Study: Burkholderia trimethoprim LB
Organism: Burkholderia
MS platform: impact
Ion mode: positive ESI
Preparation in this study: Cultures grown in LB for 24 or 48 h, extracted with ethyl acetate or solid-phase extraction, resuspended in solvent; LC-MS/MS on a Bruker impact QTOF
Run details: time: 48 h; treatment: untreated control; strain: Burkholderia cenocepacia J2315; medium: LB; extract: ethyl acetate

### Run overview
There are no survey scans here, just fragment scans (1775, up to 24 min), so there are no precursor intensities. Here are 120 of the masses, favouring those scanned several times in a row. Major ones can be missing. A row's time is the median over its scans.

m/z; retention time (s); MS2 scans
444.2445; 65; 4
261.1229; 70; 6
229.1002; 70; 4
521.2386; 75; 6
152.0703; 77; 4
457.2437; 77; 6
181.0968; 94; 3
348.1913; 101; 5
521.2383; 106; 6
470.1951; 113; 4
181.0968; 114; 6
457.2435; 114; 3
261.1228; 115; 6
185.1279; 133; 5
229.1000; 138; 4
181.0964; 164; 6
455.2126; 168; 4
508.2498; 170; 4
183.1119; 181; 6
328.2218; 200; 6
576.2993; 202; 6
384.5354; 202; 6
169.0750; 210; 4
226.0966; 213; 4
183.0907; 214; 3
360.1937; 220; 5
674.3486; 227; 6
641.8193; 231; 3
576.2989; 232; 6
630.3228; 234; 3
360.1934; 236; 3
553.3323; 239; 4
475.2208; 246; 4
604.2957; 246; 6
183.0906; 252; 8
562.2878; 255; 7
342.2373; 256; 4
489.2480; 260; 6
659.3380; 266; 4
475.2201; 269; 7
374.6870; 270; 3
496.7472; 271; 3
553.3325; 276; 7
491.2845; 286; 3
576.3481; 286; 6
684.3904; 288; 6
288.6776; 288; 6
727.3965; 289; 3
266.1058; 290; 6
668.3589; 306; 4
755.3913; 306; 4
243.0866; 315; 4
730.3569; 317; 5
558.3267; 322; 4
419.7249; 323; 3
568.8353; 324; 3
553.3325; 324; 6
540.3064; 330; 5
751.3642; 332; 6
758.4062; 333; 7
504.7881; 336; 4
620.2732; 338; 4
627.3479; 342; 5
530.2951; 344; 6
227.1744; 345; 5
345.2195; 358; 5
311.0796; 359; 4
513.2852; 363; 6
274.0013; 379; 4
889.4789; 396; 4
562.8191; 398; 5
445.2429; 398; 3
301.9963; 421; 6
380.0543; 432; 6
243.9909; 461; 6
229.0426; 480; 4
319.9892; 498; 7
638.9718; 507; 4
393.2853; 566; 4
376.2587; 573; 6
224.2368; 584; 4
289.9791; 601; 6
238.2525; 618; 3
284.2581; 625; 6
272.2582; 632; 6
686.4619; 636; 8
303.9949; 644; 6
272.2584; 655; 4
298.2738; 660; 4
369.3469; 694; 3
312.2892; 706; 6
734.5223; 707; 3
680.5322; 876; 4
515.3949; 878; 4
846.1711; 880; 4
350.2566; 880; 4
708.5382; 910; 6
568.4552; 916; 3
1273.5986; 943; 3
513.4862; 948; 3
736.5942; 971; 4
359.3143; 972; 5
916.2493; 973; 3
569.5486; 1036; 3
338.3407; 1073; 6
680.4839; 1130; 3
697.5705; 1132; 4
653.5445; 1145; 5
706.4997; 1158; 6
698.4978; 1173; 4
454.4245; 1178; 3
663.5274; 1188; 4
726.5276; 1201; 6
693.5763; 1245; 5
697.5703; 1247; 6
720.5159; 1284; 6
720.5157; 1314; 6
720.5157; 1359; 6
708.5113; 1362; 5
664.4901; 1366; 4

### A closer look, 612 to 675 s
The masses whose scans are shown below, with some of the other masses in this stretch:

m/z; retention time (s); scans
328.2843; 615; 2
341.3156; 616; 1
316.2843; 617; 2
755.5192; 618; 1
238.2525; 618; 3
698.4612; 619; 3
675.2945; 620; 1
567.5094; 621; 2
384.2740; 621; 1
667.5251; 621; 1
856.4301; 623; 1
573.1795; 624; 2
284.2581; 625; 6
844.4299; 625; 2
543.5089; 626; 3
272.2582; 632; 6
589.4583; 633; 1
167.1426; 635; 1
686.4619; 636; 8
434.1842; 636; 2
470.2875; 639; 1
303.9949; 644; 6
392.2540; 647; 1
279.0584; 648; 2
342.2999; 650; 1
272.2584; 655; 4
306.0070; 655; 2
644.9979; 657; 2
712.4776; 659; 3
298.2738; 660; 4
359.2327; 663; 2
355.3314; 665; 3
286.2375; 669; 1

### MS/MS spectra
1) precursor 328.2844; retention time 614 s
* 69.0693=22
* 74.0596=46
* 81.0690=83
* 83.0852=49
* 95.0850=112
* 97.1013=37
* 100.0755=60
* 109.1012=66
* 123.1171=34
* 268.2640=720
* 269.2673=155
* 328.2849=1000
Assigned ions: 268.2640 C17H34NO+, 95.0850 C7H11+, 81.0690 C6H9+. The ion is C19H38NO3+.

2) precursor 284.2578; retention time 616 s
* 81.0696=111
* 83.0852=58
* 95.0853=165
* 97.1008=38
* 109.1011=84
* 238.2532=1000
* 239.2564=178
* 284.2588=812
Likely formula C17H33NO2 ([M+H]+, ion C17H34NO2+).
Structure candidates for C17H33NO2 [M+H]+, most likely first:
  CCCCCCCCCCCC1CCCC(C(=O)O)N1 (in silico): 9%
  CCCCCCC=CCCCCCCCC(N)C(=O)O (in silico): 8%
  5-dodecylpyrrolidine-2-carboxylic acid, CCCCCCCCCCCCC1CCC(C(=O)O)N1: 8%
  none of these: 75%

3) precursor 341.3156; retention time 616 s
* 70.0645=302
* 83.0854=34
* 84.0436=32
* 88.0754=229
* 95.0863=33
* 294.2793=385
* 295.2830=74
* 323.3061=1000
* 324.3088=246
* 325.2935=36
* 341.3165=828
Best ion formula, uncertain: C20H41N2O2+.

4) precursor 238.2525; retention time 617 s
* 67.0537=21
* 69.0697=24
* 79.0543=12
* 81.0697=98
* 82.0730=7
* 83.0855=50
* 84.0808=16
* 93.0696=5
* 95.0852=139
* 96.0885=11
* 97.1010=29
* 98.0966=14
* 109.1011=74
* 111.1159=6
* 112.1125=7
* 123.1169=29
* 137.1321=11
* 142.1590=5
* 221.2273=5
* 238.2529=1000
Assigned product ions: 109.1011 C8H13+, 95.0852 C7H11+, 81.0697 C6H9+. The ion is C16H32N+.

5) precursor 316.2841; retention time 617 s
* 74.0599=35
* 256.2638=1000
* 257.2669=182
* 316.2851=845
Likely formula C18H37NO3 ([M+H]+, ion C18H38NO3+).

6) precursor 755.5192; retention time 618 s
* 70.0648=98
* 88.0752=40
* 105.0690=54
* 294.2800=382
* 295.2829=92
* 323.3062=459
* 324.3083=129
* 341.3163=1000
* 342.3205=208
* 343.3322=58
Low-mass fragments fit 105.0690 C8H9+, 70.0648 C4H8N+. Formula: undetermined. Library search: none.

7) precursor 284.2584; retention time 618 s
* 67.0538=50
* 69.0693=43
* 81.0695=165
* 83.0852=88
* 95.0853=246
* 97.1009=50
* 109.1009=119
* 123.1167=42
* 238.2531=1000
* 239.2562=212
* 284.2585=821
Likely formula C17H33NO2 ([M+H]+, ion C17H34NO2+).
Structure candidates for C17H33NO2 [M+H]+, most likely first:
  CCCCCCCCCCCC1CCCC(C(=O)O)N1 (in silico): 9%
  CCCCCCC=CCCCCCCCC(N)C(=O)O (in silico): 8%
  5-dodecylpyrrolidine-2-carboxylic acid, CCCCCCCCCCCCC1CCC(C(=O)O)N1: 8%
  none of these: 75%

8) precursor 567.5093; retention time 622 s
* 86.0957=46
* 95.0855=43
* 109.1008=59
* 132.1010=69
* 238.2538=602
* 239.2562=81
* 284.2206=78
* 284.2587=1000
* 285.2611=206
Comes out with scan 2, and together they fit one molecule, C17H33NO2, as [M+H]+ there and [2M+H]+ here. The ion is then C34H67N2O4+.

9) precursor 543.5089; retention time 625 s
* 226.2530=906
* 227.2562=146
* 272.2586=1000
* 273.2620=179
The ion is C32H67N2O4+.

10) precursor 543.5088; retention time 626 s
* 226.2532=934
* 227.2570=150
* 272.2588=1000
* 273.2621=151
The ion is C32H67N2O4+.

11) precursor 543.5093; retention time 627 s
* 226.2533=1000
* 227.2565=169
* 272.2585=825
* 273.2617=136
Assigned ions: 272.2585 C16H34NO2+, 226.2533 C15H32N+. The ion is C32H67N2O4+.

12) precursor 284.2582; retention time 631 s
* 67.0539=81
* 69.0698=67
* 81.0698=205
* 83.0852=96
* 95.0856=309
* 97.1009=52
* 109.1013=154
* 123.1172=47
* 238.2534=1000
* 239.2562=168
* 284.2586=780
Assigned product ions: 238.2534 C16H32N+, 95.0856 C7H11+, 81.0698 C6H9+. Likely formula C17H33NO2 ([M+H]+, ion C17H34NO2+).
Structure candidates for C17H33NO2 [M+H]+, most likely first:
  CCCCCCCCCCCC1CCCC(C(=O)O)N1 (in silico): 9%
  CCCCCCC=CCCCCCCCC(N)C(=O)O (in silico): 8%
  5-dodecylpyrrolidine-2-carboxylic acid, CCCCCCCCCCCCC1CCC(C(=O)O)N1: 8%
  none of these: 75%

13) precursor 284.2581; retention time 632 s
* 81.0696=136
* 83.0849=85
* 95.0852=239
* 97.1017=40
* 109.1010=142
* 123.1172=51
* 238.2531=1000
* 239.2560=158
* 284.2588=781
Peaks explained: 238.2531 C16H32N+, 109.1010 C8H13+, 95.0852 C7H11+, 81.0696 C6H9+. Likely formula C17H33NO2 ([M+H]+, ion C17H34NO2+).
Structure candidates for C17H33NO2 [M+H]+, most likely first:
  CCCCCCCCCCCC1CCCC(C(=O)O)N1 (in silico): 9%
  CCCCCCC=CCCCCCCCC(N)C(=O)O (in silico): 8%
  5-dodecylpyrrolidine-2-carboxylic acid, CCCCCCCCCCCCC1CCC(C(=O)O)N1: 8%
  none of these: 75%

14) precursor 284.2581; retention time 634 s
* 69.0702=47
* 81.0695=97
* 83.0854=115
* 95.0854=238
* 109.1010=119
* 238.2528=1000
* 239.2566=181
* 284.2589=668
Likely formula C17H33NO2 ([M+H]+, ion C17H34NO2+).
Structure candidates for C17H33NO2 [M+H]+, most likely first:
  CCCCCCCCCCCC1CCCC(C(=O)O)N1 (in silico): 9%
  CCCCCCC=CCCCCCCCC(N)C(=O)O (in silico): 8%
  5-dodecylpyrrolidine-2-carboxylic acid, CCCCCCCCCCCCC1CCC(C(=O)O)N1: 8%
  none of these: 75%

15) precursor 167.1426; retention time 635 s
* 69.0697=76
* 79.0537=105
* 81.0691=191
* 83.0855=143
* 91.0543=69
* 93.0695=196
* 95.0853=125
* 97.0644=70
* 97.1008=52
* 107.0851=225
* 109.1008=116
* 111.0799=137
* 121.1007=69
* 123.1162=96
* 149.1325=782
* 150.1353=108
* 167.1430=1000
Fragment formulas: 149.1325 C11H17+, 111.0799 C7H11O+, 107.0851 C8H11+, 93.0695 C7H9+, 83.0855 C6H11+, 81.0691 C6H9+. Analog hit: FA 14:1 | [M+H-H2O]+ | delta -42.0470 | -C3H6. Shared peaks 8, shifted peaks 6. That gives C11H19O+. The formula is firmer than the structure.

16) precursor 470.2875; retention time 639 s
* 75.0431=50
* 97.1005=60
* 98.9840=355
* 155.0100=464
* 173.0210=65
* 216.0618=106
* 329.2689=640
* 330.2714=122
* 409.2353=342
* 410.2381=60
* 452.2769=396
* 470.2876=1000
Likely formula C21H44NO8P ([M+H]+, ion C21H45NO8P+).
Structure candidates for C21H44NO8P [M+H]+, most likely first:
  NCCOP(=O)(O)OCC(O)COCCCCCCCCCCCCCCCC(=O)O (in silico): 10%
  none of these: 90%

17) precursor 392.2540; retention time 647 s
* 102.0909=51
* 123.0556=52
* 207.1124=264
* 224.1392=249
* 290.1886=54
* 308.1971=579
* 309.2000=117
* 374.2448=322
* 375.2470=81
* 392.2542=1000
Fragment formulas: 374.2448 C21H32N3O3+, 224.1392 C11H18N3O2+, 207.1124 C11H15N2O2+. Likely formula C21H33N3O4 ([M+H]+, ion C21H34N3O4+).
Structure candidates for C21H33N3O4 [M+H]+, most likely first:
  CC(C)(C)C(=O)Nc1cc(NC(=O)C(C)(C)C)c(O)c(NC(=O)C(C)(C)C)c1 (in silico): 4%
  CC(C)CC(=O)Nc1cc(NC(=O)CC(C)C)c(O)c(NC(=O)CC(C)C)c1 (in silico): 4%
  CCCCC(=O)Nc1cc(NC(=O)CCCC)c(O)c(NC(=O)CCCC)c1 (in silico): 3%
  none of these: 89%

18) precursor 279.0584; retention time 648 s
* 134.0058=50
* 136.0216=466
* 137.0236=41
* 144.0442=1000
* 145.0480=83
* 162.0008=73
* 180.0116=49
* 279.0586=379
Likely formula C16H10N2OS ([M+H]+, ion C16H11N2OS+).
Structure candidates for C16H10N2OS [M+H]+, most likely first:
  O=C(c1nc2ccccc2s1)c1c[nH]c2ccccc12 (in silico): 21%
  none of these: 79%

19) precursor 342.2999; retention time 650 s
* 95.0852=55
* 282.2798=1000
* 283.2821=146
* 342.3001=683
Neutral losses: C2H4O2 to 282.2798. Peaks explained: 282.2798 C18H36NO+, 95.0852 C7H11+. Likely formula C20H39NO3 ([M+H]+, ion C20H40NO3+).

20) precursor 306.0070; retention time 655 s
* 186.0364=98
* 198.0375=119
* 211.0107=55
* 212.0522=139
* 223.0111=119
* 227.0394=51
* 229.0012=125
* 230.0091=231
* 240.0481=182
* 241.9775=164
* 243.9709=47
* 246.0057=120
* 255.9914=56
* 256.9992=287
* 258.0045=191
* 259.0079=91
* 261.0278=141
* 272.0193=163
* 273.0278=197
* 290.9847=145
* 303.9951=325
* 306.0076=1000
Neutral losses: H2S to 272.0193, CH4S to 258.0045. Formula: undetermined. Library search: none.

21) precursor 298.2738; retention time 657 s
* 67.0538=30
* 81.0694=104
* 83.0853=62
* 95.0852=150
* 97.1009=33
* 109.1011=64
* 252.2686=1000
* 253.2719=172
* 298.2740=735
Assigned ions: 252.2686 C17H34N+, 109.1011 C8H13+, 95.0852 C7H11+, 81.0694 C6H9+. The ion is C18H36NO2+.

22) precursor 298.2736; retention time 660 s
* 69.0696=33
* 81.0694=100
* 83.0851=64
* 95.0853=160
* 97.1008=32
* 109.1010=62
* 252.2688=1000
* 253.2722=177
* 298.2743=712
Fragments: 252.2688 C17H34N+, 95.0853 C7H11+. Likely formula C18H35NO2 ([M+H]+, ion C18H36NO2+).
Structure candidates for C18H35NO2 [M+H]+, most likely first:
  2-aminooctadec-9-enoic acid, CCCCCCCCC=CCCCCCCC(N)C(=O)O: 41%
  6-dodecylpiperidine-2-carboxylic acid, CCCCCCCCCCCCC1CCCC(C(=O)O)N1: 6%
  none of these: 53%

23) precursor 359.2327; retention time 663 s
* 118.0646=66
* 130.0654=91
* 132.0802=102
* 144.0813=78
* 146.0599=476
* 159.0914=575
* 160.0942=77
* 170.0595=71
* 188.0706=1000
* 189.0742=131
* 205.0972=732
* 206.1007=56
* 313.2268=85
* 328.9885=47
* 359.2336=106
Assigned ions: 205.0972 C11H13N2O2+, 188.0706 C11H10NO2+, 159.0914 C10H11N2+, 146.0599 C9H8NO+, 132.0802 C9H10N+, 130.0654 C9H8N+. [M+H]+ of C10:0 N-Acyl Tryptophan (C21H30N2O3); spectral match. CCCCCCCCCC(=O)NC(Cc1c[nH]c2ccccc12)C(=O)O

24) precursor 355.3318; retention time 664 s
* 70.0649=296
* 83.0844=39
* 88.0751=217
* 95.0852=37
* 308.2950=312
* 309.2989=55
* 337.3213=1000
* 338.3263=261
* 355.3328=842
Likely formula C21H42N2O2 ([M+H]+, ion C21H43N2O2+).

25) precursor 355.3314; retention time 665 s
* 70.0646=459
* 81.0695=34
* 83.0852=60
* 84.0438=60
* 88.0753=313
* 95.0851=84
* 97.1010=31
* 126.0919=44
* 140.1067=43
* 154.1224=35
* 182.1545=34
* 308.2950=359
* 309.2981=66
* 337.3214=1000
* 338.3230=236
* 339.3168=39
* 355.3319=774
Likely formula C21H42N2O2 ([M+H]+, ion C21H43N2O2+).

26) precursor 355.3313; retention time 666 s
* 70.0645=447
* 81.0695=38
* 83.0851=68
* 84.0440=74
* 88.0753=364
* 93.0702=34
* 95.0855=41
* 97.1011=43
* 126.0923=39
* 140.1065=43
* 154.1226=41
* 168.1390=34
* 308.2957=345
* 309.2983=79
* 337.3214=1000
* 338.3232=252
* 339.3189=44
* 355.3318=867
Likely formula C21H42N2O2 ([M+H]+, ion C21H43N2O2+).

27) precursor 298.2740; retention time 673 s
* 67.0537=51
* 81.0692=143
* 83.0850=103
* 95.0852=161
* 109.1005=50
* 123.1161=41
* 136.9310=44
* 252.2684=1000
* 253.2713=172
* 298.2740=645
Likely formula C18H35NO2 ([M+H]+, ion C18H36NO2+).
Structure candidates for C18H35NO2 [M+H]+, most likely first:
  2-aminooctadec-9-enoic acid, CCCCCCCCC=CCCCCCCC(N)C(=O)O: 41%
  6-dodecylpiperidine-2-carboxylic acid, CCCCCCCCCCCCC1CCCC(C(=O)O)N1: 6%
  none of these: 53%

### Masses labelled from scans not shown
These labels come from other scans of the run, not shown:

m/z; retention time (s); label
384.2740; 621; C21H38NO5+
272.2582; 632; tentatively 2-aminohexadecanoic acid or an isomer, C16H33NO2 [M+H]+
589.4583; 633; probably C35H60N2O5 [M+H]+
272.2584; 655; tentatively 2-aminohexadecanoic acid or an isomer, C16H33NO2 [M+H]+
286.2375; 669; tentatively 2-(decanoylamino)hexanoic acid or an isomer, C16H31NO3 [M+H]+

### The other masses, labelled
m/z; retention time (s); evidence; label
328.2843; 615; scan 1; C19H38NO3+
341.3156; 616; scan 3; tentatively C20H41N2O2+
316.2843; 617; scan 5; probably C18H37NO3 [M+H]+
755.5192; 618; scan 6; no label
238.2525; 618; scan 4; C16H32N+
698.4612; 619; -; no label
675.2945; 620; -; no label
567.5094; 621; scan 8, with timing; probably [2M+H]+ of the molecule that gives 284.2581 (C17H33NO2)
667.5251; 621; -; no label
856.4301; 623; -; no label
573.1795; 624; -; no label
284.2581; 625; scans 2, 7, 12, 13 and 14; probably C17H33NO2 [M+H]+
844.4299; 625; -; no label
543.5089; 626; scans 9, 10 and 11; C32H67N2O4+
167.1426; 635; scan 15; C11H19O+
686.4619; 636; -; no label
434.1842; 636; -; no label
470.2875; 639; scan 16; probably C21H44NO8P [M+H]+
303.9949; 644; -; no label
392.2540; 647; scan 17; probably C21H33N3O4 [M+H]+
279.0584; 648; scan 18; probably C16H10N2OS [M+H]+
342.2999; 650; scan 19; probably C20H39NO3 [M+H]+
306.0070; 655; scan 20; no label
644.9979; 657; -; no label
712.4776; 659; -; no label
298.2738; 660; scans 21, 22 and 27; probably C18H35NO2 [M+H]+
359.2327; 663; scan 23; putatively C10:0 N-Acyl Tryptophan, C21H30N2O3 [M+H]+
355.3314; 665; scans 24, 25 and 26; probably C21H42N2O2 [M+H]+

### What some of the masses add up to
- At 625 s, 2 masses probably come from one molecule, C17H33NO2: 284.2581 [M+H]+ and 567.5094 [2M+H]+.